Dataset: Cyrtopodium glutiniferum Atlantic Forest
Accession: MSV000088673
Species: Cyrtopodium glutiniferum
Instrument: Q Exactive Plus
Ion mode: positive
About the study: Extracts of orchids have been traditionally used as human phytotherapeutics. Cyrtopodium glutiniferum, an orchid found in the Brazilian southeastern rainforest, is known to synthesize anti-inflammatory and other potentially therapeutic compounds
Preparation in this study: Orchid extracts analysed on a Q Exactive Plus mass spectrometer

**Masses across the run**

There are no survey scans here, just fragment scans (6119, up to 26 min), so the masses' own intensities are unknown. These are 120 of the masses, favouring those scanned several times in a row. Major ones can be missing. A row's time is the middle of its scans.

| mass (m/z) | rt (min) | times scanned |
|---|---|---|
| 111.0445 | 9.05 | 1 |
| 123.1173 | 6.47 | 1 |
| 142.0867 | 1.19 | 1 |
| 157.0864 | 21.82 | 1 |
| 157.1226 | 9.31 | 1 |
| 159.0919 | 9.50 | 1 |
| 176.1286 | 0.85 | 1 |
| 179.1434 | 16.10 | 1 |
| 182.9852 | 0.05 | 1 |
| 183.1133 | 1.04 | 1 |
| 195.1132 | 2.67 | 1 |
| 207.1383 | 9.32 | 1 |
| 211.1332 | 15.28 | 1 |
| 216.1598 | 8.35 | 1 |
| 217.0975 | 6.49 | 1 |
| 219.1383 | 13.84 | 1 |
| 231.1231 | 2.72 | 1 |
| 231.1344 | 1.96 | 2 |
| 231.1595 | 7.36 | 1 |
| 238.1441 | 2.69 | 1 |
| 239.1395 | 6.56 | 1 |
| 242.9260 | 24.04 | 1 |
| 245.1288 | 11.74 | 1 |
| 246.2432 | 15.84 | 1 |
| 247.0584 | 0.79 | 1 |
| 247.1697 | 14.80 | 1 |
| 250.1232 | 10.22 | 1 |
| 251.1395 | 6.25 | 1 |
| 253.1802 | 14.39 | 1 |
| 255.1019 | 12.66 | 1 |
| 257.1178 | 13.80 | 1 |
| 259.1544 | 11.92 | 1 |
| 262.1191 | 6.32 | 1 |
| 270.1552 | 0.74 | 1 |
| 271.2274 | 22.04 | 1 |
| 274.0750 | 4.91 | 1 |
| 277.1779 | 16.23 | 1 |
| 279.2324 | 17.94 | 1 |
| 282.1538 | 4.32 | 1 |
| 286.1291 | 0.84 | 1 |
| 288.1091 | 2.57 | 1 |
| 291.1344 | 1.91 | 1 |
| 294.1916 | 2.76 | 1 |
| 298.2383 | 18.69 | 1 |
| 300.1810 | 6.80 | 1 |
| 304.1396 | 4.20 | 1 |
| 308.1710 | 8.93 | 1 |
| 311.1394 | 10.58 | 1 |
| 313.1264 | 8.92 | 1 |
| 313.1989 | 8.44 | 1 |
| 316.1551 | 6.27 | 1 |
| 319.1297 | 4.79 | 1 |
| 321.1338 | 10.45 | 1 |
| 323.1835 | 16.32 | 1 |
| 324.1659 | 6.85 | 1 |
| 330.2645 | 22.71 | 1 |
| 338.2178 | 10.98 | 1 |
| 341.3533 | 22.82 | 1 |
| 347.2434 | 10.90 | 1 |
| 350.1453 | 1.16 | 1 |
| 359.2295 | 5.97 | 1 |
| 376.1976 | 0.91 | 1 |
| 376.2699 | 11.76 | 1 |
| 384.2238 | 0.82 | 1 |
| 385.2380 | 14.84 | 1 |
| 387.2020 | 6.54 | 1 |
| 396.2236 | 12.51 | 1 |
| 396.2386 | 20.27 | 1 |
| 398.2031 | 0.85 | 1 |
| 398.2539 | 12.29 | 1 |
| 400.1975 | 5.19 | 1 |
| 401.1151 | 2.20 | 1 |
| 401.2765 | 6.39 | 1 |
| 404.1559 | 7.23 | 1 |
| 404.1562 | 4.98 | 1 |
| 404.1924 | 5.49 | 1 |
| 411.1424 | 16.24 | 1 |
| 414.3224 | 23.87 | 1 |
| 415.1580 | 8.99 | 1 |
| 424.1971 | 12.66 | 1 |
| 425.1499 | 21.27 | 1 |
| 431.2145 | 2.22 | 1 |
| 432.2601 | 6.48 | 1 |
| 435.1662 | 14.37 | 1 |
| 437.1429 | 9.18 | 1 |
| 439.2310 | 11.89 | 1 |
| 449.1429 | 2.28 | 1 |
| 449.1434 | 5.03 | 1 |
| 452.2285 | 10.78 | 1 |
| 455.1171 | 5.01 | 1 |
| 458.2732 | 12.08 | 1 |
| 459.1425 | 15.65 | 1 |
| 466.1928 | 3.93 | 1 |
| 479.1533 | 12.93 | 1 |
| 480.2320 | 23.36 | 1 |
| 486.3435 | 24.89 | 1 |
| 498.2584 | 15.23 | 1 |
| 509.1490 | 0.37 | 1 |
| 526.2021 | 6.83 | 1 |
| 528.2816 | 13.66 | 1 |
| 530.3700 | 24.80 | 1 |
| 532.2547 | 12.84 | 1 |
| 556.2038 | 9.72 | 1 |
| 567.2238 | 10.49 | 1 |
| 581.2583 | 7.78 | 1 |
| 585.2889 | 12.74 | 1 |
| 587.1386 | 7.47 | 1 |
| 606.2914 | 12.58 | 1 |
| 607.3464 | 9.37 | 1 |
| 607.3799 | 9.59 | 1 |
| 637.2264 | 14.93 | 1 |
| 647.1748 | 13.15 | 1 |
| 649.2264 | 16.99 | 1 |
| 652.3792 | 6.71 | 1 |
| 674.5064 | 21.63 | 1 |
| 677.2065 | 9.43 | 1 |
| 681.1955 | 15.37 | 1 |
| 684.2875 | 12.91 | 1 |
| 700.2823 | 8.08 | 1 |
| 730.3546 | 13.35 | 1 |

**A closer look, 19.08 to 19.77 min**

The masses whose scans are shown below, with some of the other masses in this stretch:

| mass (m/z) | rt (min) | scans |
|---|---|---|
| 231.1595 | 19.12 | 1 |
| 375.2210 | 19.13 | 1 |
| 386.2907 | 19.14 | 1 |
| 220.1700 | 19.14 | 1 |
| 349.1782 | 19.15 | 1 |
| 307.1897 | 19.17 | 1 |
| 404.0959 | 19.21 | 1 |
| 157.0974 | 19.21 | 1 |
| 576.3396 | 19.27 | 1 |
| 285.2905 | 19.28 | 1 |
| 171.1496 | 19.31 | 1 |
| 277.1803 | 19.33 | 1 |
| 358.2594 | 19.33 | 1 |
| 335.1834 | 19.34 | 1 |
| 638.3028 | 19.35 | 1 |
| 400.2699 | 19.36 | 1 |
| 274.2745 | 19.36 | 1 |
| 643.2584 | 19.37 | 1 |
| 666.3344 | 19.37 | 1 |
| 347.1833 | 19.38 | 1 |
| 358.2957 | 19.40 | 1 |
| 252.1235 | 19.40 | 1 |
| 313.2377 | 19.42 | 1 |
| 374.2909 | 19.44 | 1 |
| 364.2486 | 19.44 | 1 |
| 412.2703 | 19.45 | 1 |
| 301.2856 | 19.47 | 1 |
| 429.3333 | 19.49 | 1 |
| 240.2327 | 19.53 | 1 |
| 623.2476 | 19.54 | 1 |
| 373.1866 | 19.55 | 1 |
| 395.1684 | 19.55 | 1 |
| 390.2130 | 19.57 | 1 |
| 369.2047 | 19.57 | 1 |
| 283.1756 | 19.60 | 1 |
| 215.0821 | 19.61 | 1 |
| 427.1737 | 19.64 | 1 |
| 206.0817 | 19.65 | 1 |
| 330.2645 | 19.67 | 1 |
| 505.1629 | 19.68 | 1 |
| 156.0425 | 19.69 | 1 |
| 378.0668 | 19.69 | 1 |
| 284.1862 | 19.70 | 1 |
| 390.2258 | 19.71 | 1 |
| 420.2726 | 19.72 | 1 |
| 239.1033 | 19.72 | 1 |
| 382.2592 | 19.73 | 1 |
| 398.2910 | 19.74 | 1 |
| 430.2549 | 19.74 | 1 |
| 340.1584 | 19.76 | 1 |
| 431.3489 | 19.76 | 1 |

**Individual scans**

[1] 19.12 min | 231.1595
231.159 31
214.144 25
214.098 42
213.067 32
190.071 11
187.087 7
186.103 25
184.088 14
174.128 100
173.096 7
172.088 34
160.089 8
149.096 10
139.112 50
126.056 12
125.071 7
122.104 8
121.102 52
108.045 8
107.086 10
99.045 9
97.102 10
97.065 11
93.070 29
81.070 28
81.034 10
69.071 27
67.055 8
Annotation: Ion formula probably C12H23O4+.

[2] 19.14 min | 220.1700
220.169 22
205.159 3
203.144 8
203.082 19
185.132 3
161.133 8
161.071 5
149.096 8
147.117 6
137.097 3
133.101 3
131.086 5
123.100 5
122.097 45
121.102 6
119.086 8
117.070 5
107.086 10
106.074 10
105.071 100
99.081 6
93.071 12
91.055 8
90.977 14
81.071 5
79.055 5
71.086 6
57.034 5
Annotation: Likely formula C14H21NO ([M+H]+, ion C14H22NO+).
Ranked candidates for C14H21NO [M+H]+: Phenylethylamide 219.2, CCCCCC(=O)NCCc1ccccc1: 0.13; other: 0.87

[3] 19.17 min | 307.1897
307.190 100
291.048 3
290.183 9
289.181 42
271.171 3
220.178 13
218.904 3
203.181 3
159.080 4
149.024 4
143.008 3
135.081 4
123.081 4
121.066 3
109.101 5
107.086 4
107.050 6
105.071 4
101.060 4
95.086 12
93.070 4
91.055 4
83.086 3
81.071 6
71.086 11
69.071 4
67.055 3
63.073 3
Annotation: Neutral losses: H2O to 289.181. Fragments with one fitting formula: 109.101 C8H13+, 107.050 C7H7O+, 95.086 C7H11+, 81.071 C6H9+, 71.086 C5H11+.

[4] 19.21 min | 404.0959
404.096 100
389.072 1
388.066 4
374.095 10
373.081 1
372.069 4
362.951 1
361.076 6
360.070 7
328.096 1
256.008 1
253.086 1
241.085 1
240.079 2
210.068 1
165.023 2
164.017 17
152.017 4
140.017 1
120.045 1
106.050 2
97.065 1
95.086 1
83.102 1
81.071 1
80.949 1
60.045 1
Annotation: Ion formula probably C23H18NO4S+.

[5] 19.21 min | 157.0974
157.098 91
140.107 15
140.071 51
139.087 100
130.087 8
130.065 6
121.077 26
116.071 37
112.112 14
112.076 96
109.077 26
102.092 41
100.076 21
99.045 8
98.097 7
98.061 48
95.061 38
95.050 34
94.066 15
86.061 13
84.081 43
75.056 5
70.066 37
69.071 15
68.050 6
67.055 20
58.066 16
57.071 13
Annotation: Ion formula C7H13N2O2+; adduct and structure open.

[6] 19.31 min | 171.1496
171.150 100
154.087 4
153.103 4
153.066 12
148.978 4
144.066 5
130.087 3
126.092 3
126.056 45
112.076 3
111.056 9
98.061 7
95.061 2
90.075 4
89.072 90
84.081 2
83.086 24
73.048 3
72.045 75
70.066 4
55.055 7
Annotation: Tentatively 3-Cyclohexyl-1,1-dimethylurea, CN(C)C(=O)NC1CCCCC1 or a related isomer (C9H18N2O, [M+H]+).
Ranked candidates for C9H18N2O [M+H]+: 3-Cyclohexyl-1,1-dimethylurea, CN(C)C(=O)NC1CCCCC1: 0.25; other: 0.75

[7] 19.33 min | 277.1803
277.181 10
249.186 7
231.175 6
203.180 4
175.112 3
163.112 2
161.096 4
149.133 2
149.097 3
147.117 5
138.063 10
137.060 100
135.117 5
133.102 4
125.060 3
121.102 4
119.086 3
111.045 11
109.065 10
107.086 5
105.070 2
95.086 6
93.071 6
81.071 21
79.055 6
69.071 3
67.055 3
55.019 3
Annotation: Ion formula C17H25O3+; adduct and structure open.

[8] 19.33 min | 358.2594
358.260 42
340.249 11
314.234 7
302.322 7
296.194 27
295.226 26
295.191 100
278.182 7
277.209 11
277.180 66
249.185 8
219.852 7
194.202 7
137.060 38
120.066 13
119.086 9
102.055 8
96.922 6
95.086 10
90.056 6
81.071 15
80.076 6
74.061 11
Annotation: Neutral losses: H2O to 340.249. Ion formula C19H36NO5+; adduct and structure open.

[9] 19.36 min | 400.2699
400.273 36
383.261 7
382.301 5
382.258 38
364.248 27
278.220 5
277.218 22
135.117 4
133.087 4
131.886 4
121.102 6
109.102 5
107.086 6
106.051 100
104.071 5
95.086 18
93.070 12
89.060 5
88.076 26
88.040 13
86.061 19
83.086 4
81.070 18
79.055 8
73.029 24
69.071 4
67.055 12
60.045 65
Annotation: Likely formula C21H37NO6 ([M+H]+, ion C21H38NO6+).

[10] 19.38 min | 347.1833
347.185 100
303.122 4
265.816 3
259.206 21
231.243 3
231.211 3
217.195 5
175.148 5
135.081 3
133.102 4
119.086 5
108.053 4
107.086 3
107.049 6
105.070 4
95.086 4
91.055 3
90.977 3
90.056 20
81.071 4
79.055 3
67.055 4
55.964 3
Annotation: Fragments with one fitting formula: 133.102 C10H13+, 119.086 C9H11+, 107.049 C7H7O+, 90.056 C3H8NO2+, 81.071 C6H9+.

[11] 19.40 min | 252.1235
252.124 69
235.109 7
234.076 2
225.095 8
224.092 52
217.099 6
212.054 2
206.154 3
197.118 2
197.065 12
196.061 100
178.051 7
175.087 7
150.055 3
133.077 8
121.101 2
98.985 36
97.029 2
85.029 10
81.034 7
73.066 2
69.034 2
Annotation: Neutral losses: C2H4 to 224.092, C4H8 to 196.061. [M+H]+ of C13H17NO4; best candidate, uncertain: CCOC(=O)c1cc(C(=O)OCC)c(C)nc1C.
Ranked candidates for C13H17NO4 [M+H]+: CCOC(=O)c1cc(C(=O)OCC)c(C)nc1C: 0.67; other: 0.33

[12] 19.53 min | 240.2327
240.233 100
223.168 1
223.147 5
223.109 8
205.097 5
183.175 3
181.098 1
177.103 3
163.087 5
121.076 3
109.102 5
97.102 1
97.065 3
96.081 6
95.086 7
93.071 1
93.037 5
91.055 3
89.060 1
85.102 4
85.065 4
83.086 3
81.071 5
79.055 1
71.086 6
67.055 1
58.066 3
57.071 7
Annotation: Ion formula C15H30NO+; adduct and structure open.

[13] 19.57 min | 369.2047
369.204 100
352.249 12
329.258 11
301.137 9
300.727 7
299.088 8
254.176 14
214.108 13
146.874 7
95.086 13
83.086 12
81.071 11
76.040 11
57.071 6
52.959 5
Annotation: Ion formula probably C21H30NaO4+. Another ion of the same compound would help confirm this.

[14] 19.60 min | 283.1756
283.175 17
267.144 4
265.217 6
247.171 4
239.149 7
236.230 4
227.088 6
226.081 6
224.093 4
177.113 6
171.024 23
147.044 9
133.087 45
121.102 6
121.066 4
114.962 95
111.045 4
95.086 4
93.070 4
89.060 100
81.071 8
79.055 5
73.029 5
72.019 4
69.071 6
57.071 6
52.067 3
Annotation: [M+H]+ of C12H26O7; best candidate, uncertain: Hexaethylene glycol, OCCOCCOCCOCCOCCOCCO.
Ranked candidates for C12H26O7 [M+H]+: Hexaethylene glycol, OCCOCCOCCOCCOCCOCCO: 0.61; other: 0.39

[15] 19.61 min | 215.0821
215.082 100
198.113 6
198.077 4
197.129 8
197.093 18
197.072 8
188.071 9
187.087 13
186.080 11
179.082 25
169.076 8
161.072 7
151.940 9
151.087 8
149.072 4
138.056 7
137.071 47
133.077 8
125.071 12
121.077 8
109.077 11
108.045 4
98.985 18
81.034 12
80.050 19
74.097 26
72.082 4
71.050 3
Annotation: Neutral losses: H2O to 197.072, HCN to 188.071, CO to 187.087. Fragment formulas: 187.087 C11H11N2O+, 81.034 C5H5O+, 80.050 C5H6N+. Ion formula C12H11N2O2+; adduct and structure open.

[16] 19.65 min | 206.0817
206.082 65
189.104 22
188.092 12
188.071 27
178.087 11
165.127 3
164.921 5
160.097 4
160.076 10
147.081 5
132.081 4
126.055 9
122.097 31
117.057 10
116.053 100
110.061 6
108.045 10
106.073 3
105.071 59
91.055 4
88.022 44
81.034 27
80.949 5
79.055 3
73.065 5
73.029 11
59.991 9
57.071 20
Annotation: Neutral losses: H2O to 188.071, CO to 178.087. Ion formula C11H12NO3+; adduct and structure open.

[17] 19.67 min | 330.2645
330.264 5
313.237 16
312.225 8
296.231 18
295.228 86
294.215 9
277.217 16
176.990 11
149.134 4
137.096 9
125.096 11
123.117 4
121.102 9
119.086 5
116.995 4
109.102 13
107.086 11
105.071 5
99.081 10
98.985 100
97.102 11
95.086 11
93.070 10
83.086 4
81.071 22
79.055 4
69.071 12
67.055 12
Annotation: Neutral losses: H2O + NH3 to 295.228. Assigned product ions: 295.228 C18H31O3+, 125.096 C8H13O+, 109.102 C8H13+, 81.071 C6H9+, 69.071 C5H9+, 67.055 C5H7+. Likely formula C18H32O4 ([M+NH4]+, ion C18H36NO4+).

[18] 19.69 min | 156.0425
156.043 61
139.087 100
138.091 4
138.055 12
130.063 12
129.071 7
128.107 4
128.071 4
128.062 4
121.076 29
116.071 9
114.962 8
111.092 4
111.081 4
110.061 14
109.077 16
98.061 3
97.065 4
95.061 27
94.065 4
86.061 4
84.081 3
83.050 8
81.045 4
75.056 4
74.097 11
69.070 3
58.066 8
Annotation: Ion formula probably C3H11NO4P+. The call may need more than this one scan. Much of the strong signal is not assigned to this ion.

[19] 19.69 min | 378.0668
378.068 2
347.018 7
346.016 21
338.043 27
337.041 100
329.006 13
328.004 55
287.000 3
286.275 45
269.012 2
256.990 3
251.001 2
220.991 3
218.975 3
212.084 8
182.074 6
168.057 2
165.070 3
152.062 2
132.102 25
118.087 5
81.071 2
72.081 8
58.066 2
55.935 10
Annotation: Fragments with one fitting formula: 132.102 C6H14NO2+, 118.087 C5H12NO2+, 72.081 C4H10N+.

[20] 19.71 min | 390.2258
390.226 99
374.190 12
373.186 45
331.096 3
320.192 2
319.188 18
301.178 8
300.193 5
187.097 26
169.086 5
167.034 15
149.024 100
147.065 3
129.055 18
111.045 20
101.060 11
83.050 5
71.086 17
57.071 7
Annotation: Fragments with one fitting formula: 149.024 C8H5O3+, 129.055 C6H9O3+, 111.045 C6H7O2+, 101.060 C5H9O2+, 71.086 C5H11+. Often a marker: 149.024 (phthalate); isomers are possible.

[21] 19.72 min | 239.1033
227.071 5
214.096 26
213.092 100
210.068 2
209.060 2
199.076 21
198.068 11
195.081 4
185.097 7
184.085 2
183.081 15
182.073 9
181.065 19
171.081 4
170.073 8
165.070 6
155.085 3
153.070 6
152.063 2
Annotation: Ion formula probably C11H15N2O4+. Another ion of the same compound would help confirm this. Much of the strong signal is not assigned to this ion.

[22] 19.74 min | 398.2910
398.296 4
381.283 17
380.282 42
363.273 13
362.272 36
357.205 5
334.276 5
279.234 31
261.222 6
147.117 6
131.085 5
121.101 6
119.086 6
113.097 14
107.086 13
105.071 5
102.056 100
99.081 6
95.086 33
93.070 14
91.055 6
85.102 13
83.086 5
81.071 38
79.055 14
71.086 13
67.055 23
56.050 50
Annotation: Neutral losses: H2O to 380.282, 2 H2O to 362.272. Likely formula C22H39NO5 ([M+H]+, ion C22H40NO5+).

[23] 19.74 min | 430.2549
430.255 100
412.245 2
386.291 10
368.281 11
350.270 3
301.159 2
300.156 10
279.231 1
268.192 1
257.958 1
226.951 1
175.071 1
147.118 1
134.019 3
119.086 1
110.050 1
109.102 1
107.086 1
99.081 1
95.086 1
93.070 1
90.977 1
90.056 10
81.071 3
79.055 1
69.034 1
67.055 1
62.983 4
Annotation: Neutral losses: H2O to 412.245. Fragments with one fitting formula: 99.081 C6H11O+, 95.086 C7H11+, 93.070 C7H9+, 90.056 C3H8NO2+, 81.071 C6H9+.

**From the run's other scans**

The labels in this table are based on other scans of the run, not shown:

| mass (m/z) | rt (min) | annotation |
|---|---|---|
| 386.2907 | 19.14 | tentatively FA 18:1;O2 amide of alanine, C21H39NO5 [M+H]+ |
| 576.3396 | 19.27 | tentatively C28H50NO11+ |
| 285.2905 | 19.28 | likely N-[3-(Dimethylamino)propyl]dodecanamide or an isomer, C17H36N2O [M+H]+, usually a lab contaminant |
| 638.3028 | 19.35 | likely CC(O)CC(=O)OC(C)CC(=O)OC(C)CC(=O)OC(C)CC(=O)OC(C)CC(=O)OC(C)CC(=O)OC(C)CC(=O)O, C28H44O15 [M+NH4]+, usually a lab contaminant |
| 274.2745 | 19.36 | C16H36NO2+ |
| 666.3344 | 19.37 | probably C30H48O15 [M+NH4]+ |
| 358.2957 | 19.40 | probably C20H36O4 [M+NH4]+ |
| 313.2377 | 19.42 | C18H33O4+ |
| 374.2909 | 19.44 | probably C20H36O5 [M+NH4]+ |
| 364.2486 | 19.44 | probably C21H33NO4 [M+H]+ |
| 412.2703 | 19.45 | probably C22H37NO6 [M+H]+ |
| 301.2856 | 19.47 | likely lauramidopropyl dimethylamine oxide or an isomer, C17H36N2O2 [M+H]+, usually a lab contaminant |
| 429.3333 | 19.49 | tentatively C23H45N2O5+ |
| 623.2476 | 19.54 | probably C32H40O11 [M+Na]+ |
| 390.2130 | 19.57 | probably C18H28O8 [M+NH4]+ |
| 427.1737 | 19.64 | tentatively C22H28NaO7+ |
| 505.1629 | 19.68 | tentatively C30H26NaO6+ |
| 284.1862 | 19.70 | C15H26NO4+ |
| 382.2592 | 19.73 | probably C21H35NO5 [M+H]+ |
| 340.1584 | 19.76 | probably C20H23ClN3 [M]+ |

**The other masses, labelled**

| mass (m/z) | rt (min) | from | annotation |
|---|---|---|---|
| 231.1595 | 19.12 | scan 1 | tentatively C12H23O4+ |
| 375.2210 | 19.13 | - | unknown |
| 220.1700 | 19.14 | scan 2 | probably C14H21NO [M+H]+ |
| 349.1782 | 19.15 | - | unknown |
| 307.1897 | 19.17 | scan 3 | unknown |
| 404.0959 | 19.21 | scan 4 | tentatively C23H18NO4S+ |
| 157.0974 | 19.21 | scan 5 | C7H13N2O2+ |
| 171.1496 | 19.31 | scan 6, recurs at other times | tentatively 3-Cyclohexyl-1,1-dimethylurea or an isomer, C9H18N2O [M+H]+ (perhaps background, or a peak's tail) |
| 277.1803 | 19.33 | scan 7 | C17H25O3+ |
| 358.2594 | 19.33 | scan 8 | probably C19H36NO5+ |
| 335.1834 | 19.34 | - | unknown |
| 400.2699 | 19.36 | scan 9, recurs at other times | probably C21H37NO6 [M+H]+ (perhaps background, or a peak's tail) |
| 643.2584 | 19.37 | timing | probably [M+Na]+ of the molecule that gives 638.3028 (C28H44O15), usually a lab contaminant |
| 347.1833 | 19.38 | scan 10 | unknown |
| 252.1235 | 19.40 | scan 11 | tentatively CCOC(=O)c1cc(C(=O)OCC)c(C)nc1C, C13H17NO4 [M+H]+ |
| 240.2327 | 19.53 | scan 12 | C15H30NO+ |
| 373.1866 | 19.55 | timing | probably [M+H]+ of the molecule that gives 390.2130 (C18H28O8) |
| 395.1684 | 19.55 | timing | probably [M+Na]+ of the molecule that gives 390.2130 (C18H28O8) |
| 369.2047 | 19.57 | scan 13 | tentatively C21H30NaO4+ |
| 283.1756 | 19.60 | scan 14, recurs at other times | tentatively Hexaethylene glycol, C12H26O7 [M+H]+, usually a lab contaminant (perhaps background, or a peak's tail) |
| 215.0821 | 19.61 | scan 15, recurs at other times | probably C12H11N2O2+ (perhaps background, or a peak's tail) |
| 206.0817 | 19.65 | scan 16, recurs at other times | probably C11H12NO3+ (perhaps background, or a peak's tail) |
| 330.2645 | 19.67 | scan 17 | probably C18H32O4 [M+NH4]+ |
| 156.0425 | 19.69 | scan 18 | tentatively C3H11NO4P+ (the spectrum may be mixed) |
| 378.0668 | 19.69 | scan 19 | unknown |
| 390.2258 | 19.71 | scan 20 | unknown |
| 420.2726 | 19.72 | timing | probably [M+Na]+ of the molecule that gives 398.2910 (C22H39NO5) |
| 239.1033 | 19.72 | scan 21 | tentatively C11H15N2O4+ (the spectrum may be mixed) |
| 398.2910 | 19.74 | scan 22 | probably C22H39NO5 [M+H]+ |
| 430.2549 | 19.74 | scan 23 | unknown |
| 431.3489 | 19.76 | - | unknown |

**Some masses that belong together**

- At 19.35 min, 2 masses probably come from one molecule, likely CC(O)CC(=O)OC(C)CC(=O)OC(C)CC(=O)OC(C)CC(=O)OC(C)CC(=O)OC(C)CC(=O)OC(C)CC(=O)O (C28H44O15), usually a lab contaminant: 638.3028 [M+NH4]+ and 643.2584 [M+Na]+.
- At 19.57 min, 3 masses probably come from one molecule, C18H28O8: 390.2130 [M+NH4]+, 373.1866 [M+H]+ and 395.1684 [M+Na]+.
- At 19.74 min, 2 masses probably come from one molecule, C22H39NO5: 398.2910 [M+H]+ and 420.2726 [M+Na]+.